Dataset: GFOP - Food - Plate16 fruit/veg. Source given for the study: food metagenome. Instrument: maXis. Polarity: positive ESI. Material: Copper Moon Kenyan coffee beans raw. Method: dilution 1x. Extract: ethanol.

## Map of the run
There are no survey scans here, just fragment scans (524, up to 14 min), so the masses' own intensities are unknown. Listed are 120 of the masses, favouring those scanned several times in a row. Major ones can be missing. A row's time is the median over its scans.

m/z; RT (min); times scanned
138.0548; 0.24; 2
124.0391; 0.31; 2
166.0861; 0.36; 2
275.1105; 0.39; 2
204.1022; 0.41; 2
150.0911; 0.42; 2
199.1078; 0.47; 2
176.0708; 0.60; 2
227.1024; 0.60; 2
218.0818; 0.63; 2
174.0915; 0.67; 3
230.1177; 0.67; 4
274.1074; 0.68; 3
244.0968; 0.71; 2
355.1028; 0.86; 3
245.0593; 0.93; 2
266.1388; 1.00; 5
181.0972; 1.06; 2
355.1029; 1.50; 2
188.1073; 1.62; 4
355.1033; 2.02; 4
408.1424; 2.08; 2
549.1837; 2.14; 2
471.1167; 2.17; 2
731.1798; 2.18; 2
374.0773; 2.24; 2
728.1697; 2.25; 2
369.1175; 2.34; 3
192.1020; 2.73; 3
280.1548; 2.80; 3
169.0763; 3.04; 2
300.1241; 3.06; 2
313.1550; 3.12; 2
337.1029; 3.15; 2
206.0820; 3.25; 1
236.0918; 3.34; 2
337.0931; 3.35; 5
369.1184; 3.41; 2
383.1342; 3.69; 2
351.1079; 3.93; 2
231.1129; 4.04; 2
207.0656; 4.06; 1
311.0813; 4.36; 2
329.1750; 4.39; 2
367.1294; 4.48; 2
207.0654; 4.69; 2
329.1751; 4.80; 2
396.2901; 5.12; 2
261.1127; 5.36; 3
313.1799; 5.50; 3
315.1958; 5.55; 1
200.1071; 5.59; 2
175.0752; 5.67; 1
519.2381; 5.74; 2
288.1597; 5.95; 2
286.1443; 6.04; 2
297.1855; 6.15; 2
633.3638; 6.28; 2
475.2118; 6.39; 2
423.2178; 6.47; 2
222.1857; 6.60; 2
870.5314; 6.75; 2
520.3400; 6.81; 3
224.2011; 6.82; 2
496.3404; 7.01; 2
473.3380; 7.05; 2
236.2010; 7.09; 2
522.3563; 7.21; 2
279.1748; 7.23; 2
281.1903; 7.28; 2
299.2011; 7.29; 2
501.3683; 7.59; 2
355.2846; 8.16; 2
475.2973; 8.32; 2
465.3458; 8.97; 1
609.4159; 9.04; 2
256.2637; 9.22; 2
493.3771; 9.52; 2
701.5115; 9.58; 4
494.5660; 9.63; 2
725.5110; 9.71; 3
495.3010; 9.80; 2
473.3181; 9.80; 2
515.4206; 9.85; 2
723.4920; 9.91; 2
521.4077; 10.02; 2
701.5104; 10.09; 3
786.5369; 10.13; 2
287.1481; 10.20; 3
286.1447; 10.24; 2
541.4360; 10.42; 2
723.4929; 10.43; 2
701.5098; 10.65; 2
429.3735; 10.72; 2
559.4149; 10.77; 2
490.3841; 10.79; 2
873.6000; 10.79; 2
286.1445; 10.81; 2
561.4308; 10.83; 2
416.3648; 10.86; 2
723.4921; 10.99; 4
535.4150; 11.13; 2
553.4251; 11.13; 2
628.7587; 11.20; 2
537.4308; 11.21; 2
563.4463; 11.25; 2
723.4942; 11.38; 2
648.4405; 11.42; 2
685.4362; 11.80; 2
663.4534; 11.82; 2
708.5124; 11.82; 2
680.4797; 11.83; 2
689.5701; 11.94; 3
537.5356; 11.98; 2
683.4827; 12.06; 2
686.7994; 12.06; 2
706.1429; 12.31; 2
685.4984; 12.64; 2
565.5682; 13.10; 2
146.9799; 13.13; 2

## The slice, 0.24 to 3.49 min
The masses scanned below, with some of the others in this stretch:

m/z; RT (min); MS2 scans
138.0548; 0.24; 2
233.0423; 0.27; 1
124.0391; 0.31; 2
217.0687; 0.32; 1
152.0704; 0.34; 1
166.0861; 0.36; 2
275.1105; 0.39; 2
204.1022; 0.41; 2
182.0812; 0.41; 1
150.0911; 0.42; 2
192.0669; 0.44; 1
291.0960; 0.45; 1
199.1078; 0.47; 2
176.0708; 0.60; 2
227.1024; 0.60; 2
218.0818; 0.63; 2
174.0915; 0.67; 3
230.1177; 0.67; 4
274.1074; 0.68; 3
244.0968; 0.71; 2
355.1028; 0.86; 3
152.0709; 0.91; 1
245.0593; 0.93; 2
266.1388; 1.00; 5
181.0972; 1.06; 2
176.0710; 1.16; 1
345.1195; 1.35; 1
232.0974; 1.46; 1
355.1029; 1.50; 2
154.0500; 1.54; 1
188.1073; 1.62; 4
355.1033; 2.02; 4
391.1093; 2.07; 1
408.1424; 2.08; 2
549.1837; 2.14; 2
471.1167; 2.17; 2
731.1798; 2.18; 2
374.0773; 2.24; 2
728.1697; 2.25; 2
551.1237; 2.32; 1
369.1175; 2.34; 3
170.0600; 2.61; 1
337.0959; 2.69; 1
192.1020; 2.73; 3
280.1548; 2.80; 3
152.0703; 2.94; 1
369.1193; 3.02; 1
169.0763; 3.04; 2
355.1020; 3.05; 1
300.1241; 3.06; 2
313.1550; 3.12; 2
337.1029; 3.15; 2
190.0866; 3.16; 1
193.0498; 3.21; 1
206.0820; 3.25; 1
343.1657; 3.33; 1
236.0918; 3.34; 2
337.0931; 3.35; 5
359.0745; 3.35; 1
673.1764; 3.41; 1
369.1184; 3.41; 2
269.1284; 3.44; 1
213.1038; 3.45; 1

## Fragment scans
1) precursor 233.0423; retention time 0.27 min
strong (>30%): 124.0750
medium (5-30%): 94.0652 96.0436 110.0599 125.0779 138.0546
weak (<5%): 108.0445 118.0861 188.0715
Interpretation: The ion is C10H10NaO5+. This ion alone may not settle the call. Much of the strong signal is not assigned to this ion.

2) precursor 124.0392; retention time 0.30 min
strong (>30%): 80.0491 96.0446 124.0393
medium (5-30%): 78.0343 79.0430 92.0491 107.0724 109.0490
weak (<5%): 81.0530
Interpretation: Likely nicotinic acid, O=C(O)c1cccnc1 (C6H5NO2, [M+H]+). Confidence 0.86.
Peak formulas, by exact mass:
  78.0343 C5H4N+
  80.0491 C5H6N+
  96.0446 C5H6NO+
  124.0393 C6H6NO2+ (precursor)
Structure candidates for C6H5NO2 [M+H]+, most likely first:
  nicotinic acid, O=C(O)c1cccnc1 (0.86)
  other (0.14)

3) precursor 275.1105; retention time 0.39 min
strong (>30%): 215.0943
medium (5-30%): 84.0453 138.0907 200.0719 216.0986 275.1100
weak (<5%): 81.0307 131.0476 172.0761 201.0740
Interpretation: Tentative composition C10H20NaO7+. This ion alone may not settle the call. Much of the strong signal is not assigned to this ion.

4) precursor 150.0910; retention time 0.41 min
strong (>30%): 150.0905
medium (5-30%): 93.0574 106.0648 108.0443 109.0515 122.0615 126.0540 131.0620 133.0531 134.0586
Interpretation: Tentative composition C9H12NO+. A better scan would help confirm this. Confidence 0.82.
Peak formulas, by exact mass:
  93.0574 C6H7N+•
  106.0648 C7H8N+
  108.0443 C6H6NO+
  109.0515 C6H7NO+•
  150.0905 C9H12NO+ (precursor)

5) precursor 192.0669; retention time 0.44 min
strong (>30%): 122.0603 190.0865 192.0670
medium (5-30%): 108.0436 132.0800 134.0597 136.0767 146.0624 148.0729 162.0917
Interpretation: Small ions: 122.0603 C7H8NO+. No confident formula. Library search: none.

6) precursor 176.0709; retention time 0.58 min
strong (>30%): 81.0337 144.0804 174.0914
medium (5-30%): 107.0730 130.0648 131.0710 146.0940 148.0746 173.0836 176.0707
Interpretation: Tentative composition C10H10NO2+.

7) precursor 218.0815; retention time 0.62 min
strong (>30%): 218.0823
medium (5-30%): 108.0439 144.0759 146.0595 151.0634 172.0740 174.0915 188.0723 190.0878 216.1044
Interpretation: Precursor loses CO2 to 174.0915. Small ions: 144.0759 C5H10N3O2+. No confident formula. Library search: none.

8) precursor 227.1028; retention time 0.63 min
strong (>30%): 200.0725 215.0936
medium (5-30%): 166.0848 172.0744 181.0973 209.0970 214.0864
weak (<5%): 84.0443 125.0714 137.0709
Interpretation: Tentative composition C10H15N2O4+. The call may need more than this one scan. Much of the strong signal is not assigned to this ion.

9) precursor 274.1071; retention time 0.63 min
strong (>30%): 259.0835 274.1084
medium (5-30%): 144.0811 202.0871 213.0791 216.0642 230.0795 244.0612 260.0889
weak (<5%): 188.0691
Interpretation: Ion C15H16NO4+, likely [M+H]+ of C15H15NO4; structure open. Confidence 0.89.
Peak formulas, by exact mass:
  144.0811 C10H10N+
  216.0642 C12H10NO3+
  244.0612 C13H10NO4+
  259.0835 C14H13NO4+•

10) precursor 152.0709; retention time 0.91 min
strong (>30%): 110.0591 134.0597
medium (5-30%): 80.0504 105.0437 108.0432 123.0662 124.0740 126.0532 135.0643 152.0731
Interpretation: Tentative composition C8H10NO2+. The call may need more than this one scan. Confidence 0.78.
Peak formulas, by exact mass:
  108.0432 C6H6NO+
  110.0591 C6H8NO+
  134.0597 C8H8NO+

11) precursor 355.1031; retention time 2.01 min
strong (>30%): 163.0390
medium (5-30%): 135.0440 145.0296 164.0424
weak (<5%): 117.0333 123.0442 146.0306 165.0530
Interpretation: Neutral formula C16H18O9 ([M+H]+); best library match Chlorogenic Acid, SMILES Oc1cc(C=CC(=O)OC2CC(O)(C(=O)O)CC(O)C2O)ccc1O. The isomer Cryptochlorogenic acid (O=C(C=Cc1ccc(O)c(O)c1)OC1C(O)CC(O)(C(=O)O)CC1O) fits about as well.
Peak formulas, by exact mass:
  117.0333 C8H5O+
  135.0440 C8H7O2+
  163.0390 C9H7O3+

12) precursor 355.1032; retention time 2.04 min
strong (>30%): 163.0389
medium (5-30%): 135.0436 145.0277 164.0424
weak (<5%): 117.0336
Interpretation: Chlorogenic Acid, C16H18O9, [M+H]+, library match (level 2). SMILES O=C(C=Cc1ccc(O)c(O)c1)OC1CC(O)(C(=O)O)CC(O)C1O The isomer Cryptochlorogenic acid (O=C(C=Cc1ccc(O)c(O)c1)OC1C(O)CC(O)(C(=O)O)CC1O) fits about as well.
Peak formulas, by exact mass:
  117.0336 C8H5O+
  135.0436 C8H7O2+
  145.0277 C9H5O2+
  163.0389 C9H7O3+

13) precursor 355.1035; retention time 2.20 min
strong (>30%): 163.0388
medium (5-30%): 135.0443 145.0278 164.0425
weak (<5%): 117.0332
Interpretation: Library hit: Chlorogenic Acid; C16H18O9; [M+H]+; O=C(C=Cc1ccc(O)c(O)c1)OC1CC(O)(C(=O)O)CC(O)C1O. The spectrum does not separate it from Cryptochlorogenic acid (O=C(C=Cc1ccc(O)c(O)c1)OC1C(O)CC(O)(C(=O)O)CC1O).
Peak formulas, by exact mass:
  117.0332 C8H5O+
  135.0443 C8H7O2+
  145.0278 C9H5O2+
  163.0388 C9H7O3+

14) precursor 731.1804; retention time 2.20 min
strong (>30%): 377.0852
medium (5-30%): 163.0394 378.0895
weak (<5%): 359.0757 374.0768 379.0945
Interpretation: The ion is C32H36NaO18+. Confidence 1.00.
Peak formulas, by exact mass:
  163.0394 C9H7O3+

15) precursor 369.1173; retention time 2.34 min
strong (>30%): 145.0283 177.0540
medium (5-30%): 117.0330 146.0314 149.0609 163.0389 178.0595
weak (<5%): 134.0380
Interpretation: 3-O-Feruloylquinic acid, COc1cc(C=CC(=O)OC2CC(O)(C(=O)O)CC(O)C2O)ccc1O or a close isomer (C17H20O9, [M+H]+). Confidence 0.97. Likely class: Organooxygen compounds.
Peak formulas, by exact mass:
  117.0330 C8H5O+
  145.0283 C9H5O2+
  163.0389 C9H7O3+
  177.0540 C10H9O3+
Structure candidates for C17H20O9 [M+H]+, most likely first:
  3-O-Feruloylquinic acid, COc1cc(C=CC(=O)OC2CC(O)(C(=O)O)CC(O)C2O)ccc1O (0.46)
  COc1ccc(C=CC(=O)OC2CC(O)(C(=O)O)CC(O)C2O)cc1O (0.08)
  4-Feruloylquinic acid, COc1cc(C=CC(=O)OC2C(O)CC(O)(C(=O)O)CC2O)ccc1O (0.04)
  other (0.42)

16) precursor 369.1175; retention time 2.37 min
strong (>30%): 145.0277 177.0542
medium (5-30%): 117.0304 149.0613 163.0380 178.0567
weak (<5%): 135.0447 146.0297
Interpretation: 3-O-Feruloylquinic acid, COc1cc(C=CC(=O)OC2CC(O)(C(=O)O)CC(O)C2O)ccc1O or a close isomer (C17H20O9, [M+H]+). Confidence 0.97. Likely class: Organooxygen compounds.
Peak formulas, by exact mass:
  145.0277 C9H5O2+
  163.0380 C9H7O3+
  177.0542 C10H9O3+
Structure candidates for C17H20O9 [M+H]+, most likely first:
  3-O-Feruloylquinic acid, COc1cc(C=CC(=O)OC2CC(O)(C(=O)O)CC(O)C2O)ccc1O (0.46)
  COc1ccc(C=CC(=O)OC2CC(O)(C(=O)O)CC(O)C2O)cc1O (0.08)
  4-Feruloylquinic acid, COc1cc(C=CC(=O)OC2C(O)CC(O)(C(=O)O)CC2O)ccc1O (0.04)
  other (0.42)

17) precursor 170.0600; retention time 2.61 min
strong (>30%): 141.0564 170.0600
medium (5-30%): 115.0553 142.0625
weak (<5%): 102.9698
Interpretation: Ion C11H8NO+, likely [M+H]+ of C11H7NO; structure open. Confidence 0.82.
Peak formulas, by exact mass:
  141.0564 C10H7N+•
  170.0600 C11H8NO+ (precursor)

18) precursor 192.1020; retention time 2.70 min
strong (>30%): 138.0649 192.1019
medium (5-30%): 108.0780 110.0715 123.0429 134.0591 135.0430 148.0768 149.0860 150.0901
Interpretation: The ion is C11H14NO2+. A better scan would help confirm this.

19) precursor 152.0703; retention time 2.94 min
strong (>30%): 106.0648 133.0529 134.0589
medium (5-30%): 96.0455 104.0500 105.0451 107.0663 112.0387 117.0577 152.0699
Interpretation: Precursor loses H2O to 134.0589, CH2O2 to 106.0648. Small ions: 112.0387 C5H6NO2+, 106.0648 C7H8N+, 105.0451 C6H5N2+, 104.0500 C7H6N+. No confident formula. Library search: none.

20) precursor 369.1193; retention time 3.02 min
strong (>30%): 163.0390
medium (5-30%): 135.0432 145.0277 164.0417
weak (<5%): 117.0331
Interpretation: Ion C17H21O9+, likely [M+H]+ of C17H20O9; structure open. Confidence 0.99.
Peak formulas, by exact mass:
  135.0432 C8H7O2+
  145.0277 C9H5O2+
  163.0390 C9H7O3+

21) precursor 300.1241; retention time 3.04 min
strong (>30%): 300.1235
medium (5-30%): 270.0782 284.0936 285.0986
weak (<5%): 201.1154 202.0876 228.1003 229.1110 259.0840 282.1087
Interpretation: Tentative composition C17H18NO4+.

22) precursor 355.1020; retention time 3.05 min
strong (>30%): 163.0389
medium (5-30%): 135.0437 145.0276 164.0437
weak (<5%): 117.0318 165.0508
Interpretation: [M+H]+, C16H18O9, O=C(C=Cc1ccc(O)c(O)c1)OC1CC(O)(C(=O)O)CC(O)C1O, Chlorogenic Acid [level 2] The isomer Cryptochlorogenic acid (O=C(C=Cc1ccc(O)c(O)c1)OC1C(O)CC(O)(C(=O)O)CC1O) fits about as well.
Peak formulas, by exact mass:
  135.0437 C8H7O2+
  145.0276 C9H5O2+
  163.0389 C9H7O3+

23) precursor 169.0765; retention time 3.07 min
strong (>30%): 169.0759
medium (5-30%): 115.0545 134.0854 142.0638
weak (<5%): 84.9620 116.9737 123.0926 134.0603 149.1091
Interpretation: The ion is C11H9N2+. A better scan would help confirm this.

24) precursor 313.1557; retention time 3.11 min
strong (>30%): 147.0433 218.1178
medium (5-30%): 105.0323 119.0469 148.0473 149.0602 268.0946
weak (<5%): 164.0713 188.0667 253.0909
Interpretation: The ion is C18H21N2O3+. Confidence 0.97.
Peak formulas, by exact mass:
  105.0323 C7H5O+
  147.0433 C9H7O2+
  149.0602 C9H9O2+
  218.1178 C13H16NO2+

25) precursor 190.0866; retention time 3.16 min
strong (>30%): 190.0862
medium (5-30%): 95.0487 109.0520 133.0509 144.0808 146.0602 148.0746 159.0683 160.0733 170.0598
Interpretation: Tentative composition C11H12NO2+. This ion alone may not settle the call. Confidence 0.80.
Peak formulas, by exact mass:
  95.0487 C6H7O+
  109.0520 C6H7NO+•
  144.0808 C10H10N+
  146.0602 C9H8NO+
  148.0746 C9H10NO+
  159.0683 C10H9NO+•
  190.0862 C11H12NO2+ (precursor)

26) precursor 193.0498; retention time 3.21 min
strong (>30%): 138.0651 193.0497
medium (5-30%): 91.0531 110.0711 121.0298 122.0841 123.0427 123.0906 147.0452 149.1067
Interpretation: Ion C10H9O4+, likely [M+H]+ of C10H8O4; structure open.

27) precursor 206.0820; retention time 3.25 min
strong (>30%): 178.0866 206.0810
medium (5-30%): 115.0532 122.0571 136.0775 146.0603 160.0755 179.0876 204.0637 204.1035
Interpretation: Ion C11H12NO3+, likely [M+H]+ of C11H11NO3; structure open. A better scan would help confirm this. Confidence 0.73.
Peak formulas, by exact mass:
  115.0532 C9H7+
  146.0603 C9H8NO+
  160.0755 C10H10NO+
  178.0866 C10H12NO2+
  206.0810 C11H12NO3+ (precursor)

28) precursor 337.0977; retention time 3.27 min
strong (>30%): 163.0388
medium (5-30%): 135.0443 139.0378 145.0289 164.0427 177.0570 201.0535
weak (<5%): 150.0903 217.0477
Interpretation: Ranked ion formulas (unconfirmed): C14H17N4O4S+, score 0.18. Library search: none.

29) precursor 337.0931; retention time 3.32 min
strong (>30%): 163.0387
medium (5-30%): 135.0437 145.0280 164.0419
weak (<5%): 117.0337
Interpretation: Ion C16H17O8+, likely [M+H]+ of C16H16O8; structure open. Confidence 0.81. Likely class: Cinnamic acids and derivatives.
Peak formulas, by exact mass:
  117.0337 C8H5O+
  135.0437 C8H7O2+
  145.0280 C9H5O2+
  163.0387 C9H7O3+
Structure candidates for C16H16O8 [M+H]+, most likely first:
  Dactylifric acid, O=C(C=Cc1ccc(O)c(O)c1)OC1C=C(C(=O)O)CC(O)C1O (0.14)
  3-Caffeoylquinic acid lactone, O=C(C=Cc1ccc(O)c(O)c1)OC1CC2(O)CC(OC2=O)C1O (0.09)
  4-o-caffeoylshikimic acid, O=C(C=Cc1ccc(O)c(O)c1)OC1C(O)C=C(C(=O)O)CC1O (0.07)
  O=C(C=Cc1ccc(O)c(O)c1)OC12CC(O)C(O)C(C1)OC2=O (0.05)
  other (0.65)

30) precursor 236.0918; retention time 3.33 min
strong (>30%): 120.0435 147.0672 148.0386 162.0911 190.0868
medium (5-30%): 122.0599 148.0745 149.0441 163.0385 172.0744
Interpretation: Ion C12H14NO4+, likely [M+H]+ of C12H13NO4; structure open. Confidence 0.97.
Peak formulas, by exact mass:
  120.0435 C7H6NO+
  122.0599 C7H8NO+
  147.0672 C9H9NO+•
  148.0386 C8H6NO2+
  148.0745 C9H10NO+
  162.0911 C10H12NO+
  163.0385 C9H7O3+
  172.0744 C11H10NO+
  190.0868 C11H12NO2+

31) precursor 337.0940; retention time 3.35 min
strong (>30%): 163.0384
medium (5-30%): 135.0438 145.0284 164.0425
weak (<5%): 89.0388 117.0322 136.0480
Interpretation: Ion C16H17O8+, likely [M+H]+ of C16H16O8; structure open. Confidence 0.81.
Peak formulas, by exact mass:
  135.0438 C8H7O2+
  145.0284 C9H5O2+
  163.0384 C9H7O3+
Structure candidates for C16H16O8 [M+H]+, most likely first:
  Dactylifric acid, O=C(C=Cc1ccc(O)c(O)c1)OC1C=C(C(=O)O)CC(O)C1O (0.14)
  3-Caffeoylquinic acid lactone, O=C(C=Cc1ccc(O)c(O)c1)OC1CC2(O)CC(OC2=O)C1O (0.09)
  4-o-caffeoylshikimic acid, O=C(C=Cc1ccc(O)c(O)c1)OC1C(O)C=C(C(=O)O)CC1O (0.07)
  O=C(C=Cc1ccc(O)c(O)c1)OC12CC(O)C(O)C(C1)OC2=O (0.05)
  other (0.65)

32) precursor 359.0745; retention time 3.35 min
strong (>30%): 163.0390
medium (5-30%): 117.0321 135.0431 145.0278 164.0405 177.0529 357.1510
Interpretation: Elutes with scan 29, and together they fit one molecule, C16H16O8, as [M+H]+ there and [M+Na]+ here. That would make the ion C16H16NaO8+.
Peak formulas, by exact mass:
  135.0431 C8H7O2+
  145.0278 C9H5O2+
  163.0390 C9H7O3+

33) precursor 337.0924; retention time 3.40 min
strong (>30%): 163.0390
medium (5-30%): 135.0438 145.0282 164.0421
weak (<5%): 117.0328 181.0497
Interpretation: The ion is C16H17O8+. Confidence 1.00.
Peak formulas, by exact mass:
  117.0328 C8H5O+
  135.0438 C8H7O2+
  145.0282 C9H5O2+
  163.0390 C9H7O3+

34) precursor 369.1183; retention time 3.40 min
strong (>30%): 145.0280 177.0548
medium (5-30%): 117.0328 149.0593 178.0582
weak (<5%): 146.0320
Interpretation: 3-O-Feruloylquinic acid, COc1cc(C=CC(=O)OC2CC(O)(C(=O)O)CC(O)C2O)ccc1O or a close isomer (C17H20O9, [M+H]+). Confidence 0.96. Likely class: Organooxygen compounds.
Peak formulas, by exact mass:
  117.0328 C8H5O+
  145.0280 C9H5O2+
  149.0593 C9H9O2+
  177.0548 C10H9O3+
Structure candidates for C17H20O9 [M+H]+, most likely first:
  3-O-Feruloylquinic acid, COc1cc(C=CC(=O)OC2CC(O)(C(=O)O)CC(O)C2O)ccc1O (0.34)
  COc1ccc(C=CC(=O)OC2CC(O)(C(=O)O)CC(O)C2O)cc1O (0.08)
  4-Feruloylquinic acid, COc1cc(C=CC(=O)OC2C(O)CC(O)(C(=O)O)CC2O)ccc1O (0.04)
  other (0.54)

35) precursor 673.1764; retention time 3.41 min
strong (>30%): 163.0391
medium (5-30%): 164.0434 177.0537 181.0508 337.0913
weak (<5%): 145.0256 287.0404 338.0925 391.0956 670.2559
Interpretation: Comes out with scan 29, and together they fit one molecule, C16H16O8, as [M+H]+ there and [2M+H]+ here. So this ion is probably C32H33O16+.
Peak formulas, by exact mass:
  163.0391 C9H7O3+
  177.0537 C10H9O3+
  337.0913 C16H17O8+

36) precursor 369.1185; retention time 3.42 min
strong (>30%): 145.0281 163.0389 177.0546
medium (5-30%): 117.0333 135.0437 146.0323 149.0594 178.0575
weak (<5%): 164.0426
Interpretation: 3-O-Feruloylquinic acid, COc1cc(C=CC(=O)OC2CC(O)(C(=O)O)CC(O)C2O)ccc1O or a close isomer (C17H20O9, [M+H]+). Confidence 0.97.
Peak formulas, by exact mass:
  117.0333 C8H5O+
  135.0437 C8H7O2+
  145.0281 C9H5O2+
  149.0594 C9H9O2+
  163.0389 C9H7O3+
  177.0546 C10H9O3+
Structure candidates for C17H20O9 [M+H]+, most likely first:
  3-O-Feruloylquinic acid, COc1cc(C=CC(=O)OC2CC(O)(C(=O)O)CC(O)C2O)ccc1O (0.35)
  COc1ccc(C=CC(=O)OC2CC(O)(C(=O)O)CC(O)C2O)cc1O (0.08)
  4-Feruloylquinic acid, COc1cc(C=CC(=O)OC2C(O)CC(O)(C(=O)O)CC2O)ccc1O (0.04)
  other (0.53)

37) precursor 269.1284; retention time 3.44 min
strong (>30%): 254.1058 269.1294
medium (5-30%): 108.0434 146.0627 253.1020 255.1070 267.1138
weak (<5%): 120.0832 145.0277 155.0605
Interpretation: Ion C16H17N2O2+, likely [M+H]+ of C16H16N2O2; structure open. Confidence 0.94.
Peak formulas, by exact mass:
  108.0434 C6H6NO+
  145.0277 C9H5O2+
  155.0605 C10H7N2+
  254.1058 C15H14N2O2+•
  269.1294 C16H17N2O2+ (precursor)

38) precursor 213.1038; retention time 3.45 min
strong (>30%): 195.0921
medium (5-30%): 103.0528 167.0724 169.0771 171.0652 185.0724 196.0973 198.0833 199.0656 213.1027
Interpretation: Tentative composition C13H13N2O+. The call may need more than this one scan. Confidence 0.69.
Peak formulas, by exact mass:
  195.0921 C13H11N2+
  213.1027 C13H13N2O+ (precursor)
Structure candidates for C13H12N2O [M+H]+, most likely first:
  Cordysinin C, CC(O)c1nccc2c1[nH]c1ccccc12 (0.09)
  2-(1H-perimidin-2-yl)ethanol, OCCC1=Nc2cccc3cccc(c23)N1 (0.03)
  2-(9H-beta-Carbolin-1-yl)ethanol, OCCc1nccc2c1[nH]c1ccccc12 (0.03)
  other (0.85)

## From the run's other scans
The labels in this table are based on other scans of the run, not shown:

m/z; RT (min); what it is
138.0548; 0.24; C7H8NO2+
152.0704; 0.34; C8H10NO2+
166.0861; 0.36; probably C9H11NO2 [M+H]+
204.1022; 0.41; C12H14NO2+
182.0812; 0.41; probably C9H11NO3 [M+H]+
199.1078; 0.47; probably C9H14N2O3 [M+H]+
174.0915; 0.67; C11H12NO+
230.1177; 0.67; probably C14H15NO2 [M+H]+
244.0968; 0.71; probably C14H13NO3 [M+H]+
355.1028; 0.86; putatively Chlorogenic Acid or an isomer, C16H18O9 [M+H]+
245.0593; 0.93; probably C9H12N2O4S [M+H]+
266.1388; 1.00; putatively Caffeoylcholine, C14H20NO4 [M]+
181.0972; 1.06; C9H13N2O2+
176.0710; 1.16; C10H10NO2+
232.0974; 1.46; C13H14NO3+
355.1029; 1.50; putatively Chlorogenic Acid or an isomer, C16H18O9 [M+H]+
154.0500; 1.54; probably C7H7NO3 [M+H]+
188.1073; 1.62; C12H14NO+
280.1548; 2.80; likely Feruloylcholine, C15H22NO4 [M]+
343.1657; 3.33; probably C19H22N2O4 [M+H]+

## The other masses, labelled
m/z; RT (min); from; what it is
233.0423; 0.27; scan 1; probably C10H10NaO5+ (the spectrum may be mixed)
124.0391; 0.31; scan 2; likely nicotinic acid, C6H5NO2 [M+H]+
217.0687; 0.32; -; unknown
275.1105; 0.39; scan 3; tentatively C10H20NaO7+ (the spectrum may be mixed)
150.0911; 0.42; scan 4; tentatively C9H12NO+
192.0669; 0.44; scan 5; unknown
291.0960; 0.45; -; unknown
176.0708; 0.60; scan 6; tentatively C10H10NO2+
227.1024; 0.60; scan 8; tentatively C10H15N2O4+ (the spectrum may be mixed)
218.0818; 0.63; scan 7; unknown
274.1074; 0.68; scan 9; probably C15H15NO4 [M+H]+
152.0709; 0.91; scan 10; tentatively C8H10NO2+
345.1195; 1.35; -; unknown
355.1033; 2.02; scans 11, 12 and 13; putatively Chlorogenic Acid or an isomer, C16H18O9 [M+H]+
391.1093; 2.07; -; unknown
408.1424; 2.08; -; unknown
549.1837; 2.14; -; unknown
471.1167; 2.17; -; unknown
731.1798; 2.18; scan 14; C32H36NaO18+
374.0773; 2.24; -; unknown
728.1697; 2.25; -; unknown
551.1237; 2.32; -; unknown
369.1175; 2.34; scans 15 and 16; 3-O-Feruloylquinic acid or an isomer, C17H20O9 [M+H]+
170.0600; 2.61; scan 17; probably C11H7NO [M+H]+
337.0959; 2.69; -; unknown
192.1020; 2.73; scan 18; probably C11H14NO2+
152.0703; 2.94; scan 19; unknown
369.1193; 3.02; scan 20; probably C17H20O9 [M+H]+
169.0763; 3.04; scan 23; probably C11H9N2+
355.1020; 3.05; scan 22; putatively Chlorogenic Acid or an isomer, C16H18O9 [M+H]+
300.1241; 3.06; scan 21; tentatively C17H18NO4+
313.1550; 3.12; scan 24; C18H21N2O3+
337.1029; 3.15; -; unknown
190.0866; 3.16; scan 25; tentatively C11H12NO2+
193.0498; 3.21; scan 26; probably C10H8O4 [M+H]+
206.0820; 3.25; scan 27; probably C11H11NO3 [M+H]+
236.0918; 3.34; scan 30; probably C12H13NO4 [M+H]+
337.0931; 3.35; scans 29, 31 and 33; probably C16H16O8 [M+H]+
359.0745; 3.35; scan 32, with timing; probably [M+Na]+ of the molecule that gives 337.0931 (C16H16O8)
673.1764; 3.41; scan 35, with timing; probably [2M+H]+ of the molecule that gives 337.0931 (C16H16O8)
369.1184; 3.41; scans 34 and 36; 3-O-Feruloylquinic acid or an isomer, C17H20O9 [M+H]+
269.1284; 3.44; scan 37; probably C16H16N2O2 [M+H]+
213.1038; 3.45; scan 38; tentatively C13H13N2O+

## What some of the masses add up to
- At 3.35 min, 3 masses probably come from one molecule, C16H16O8: 337.0931 [M+H]+, 359.0745 [M+Na]+ and 673.1764 [2M+H]+.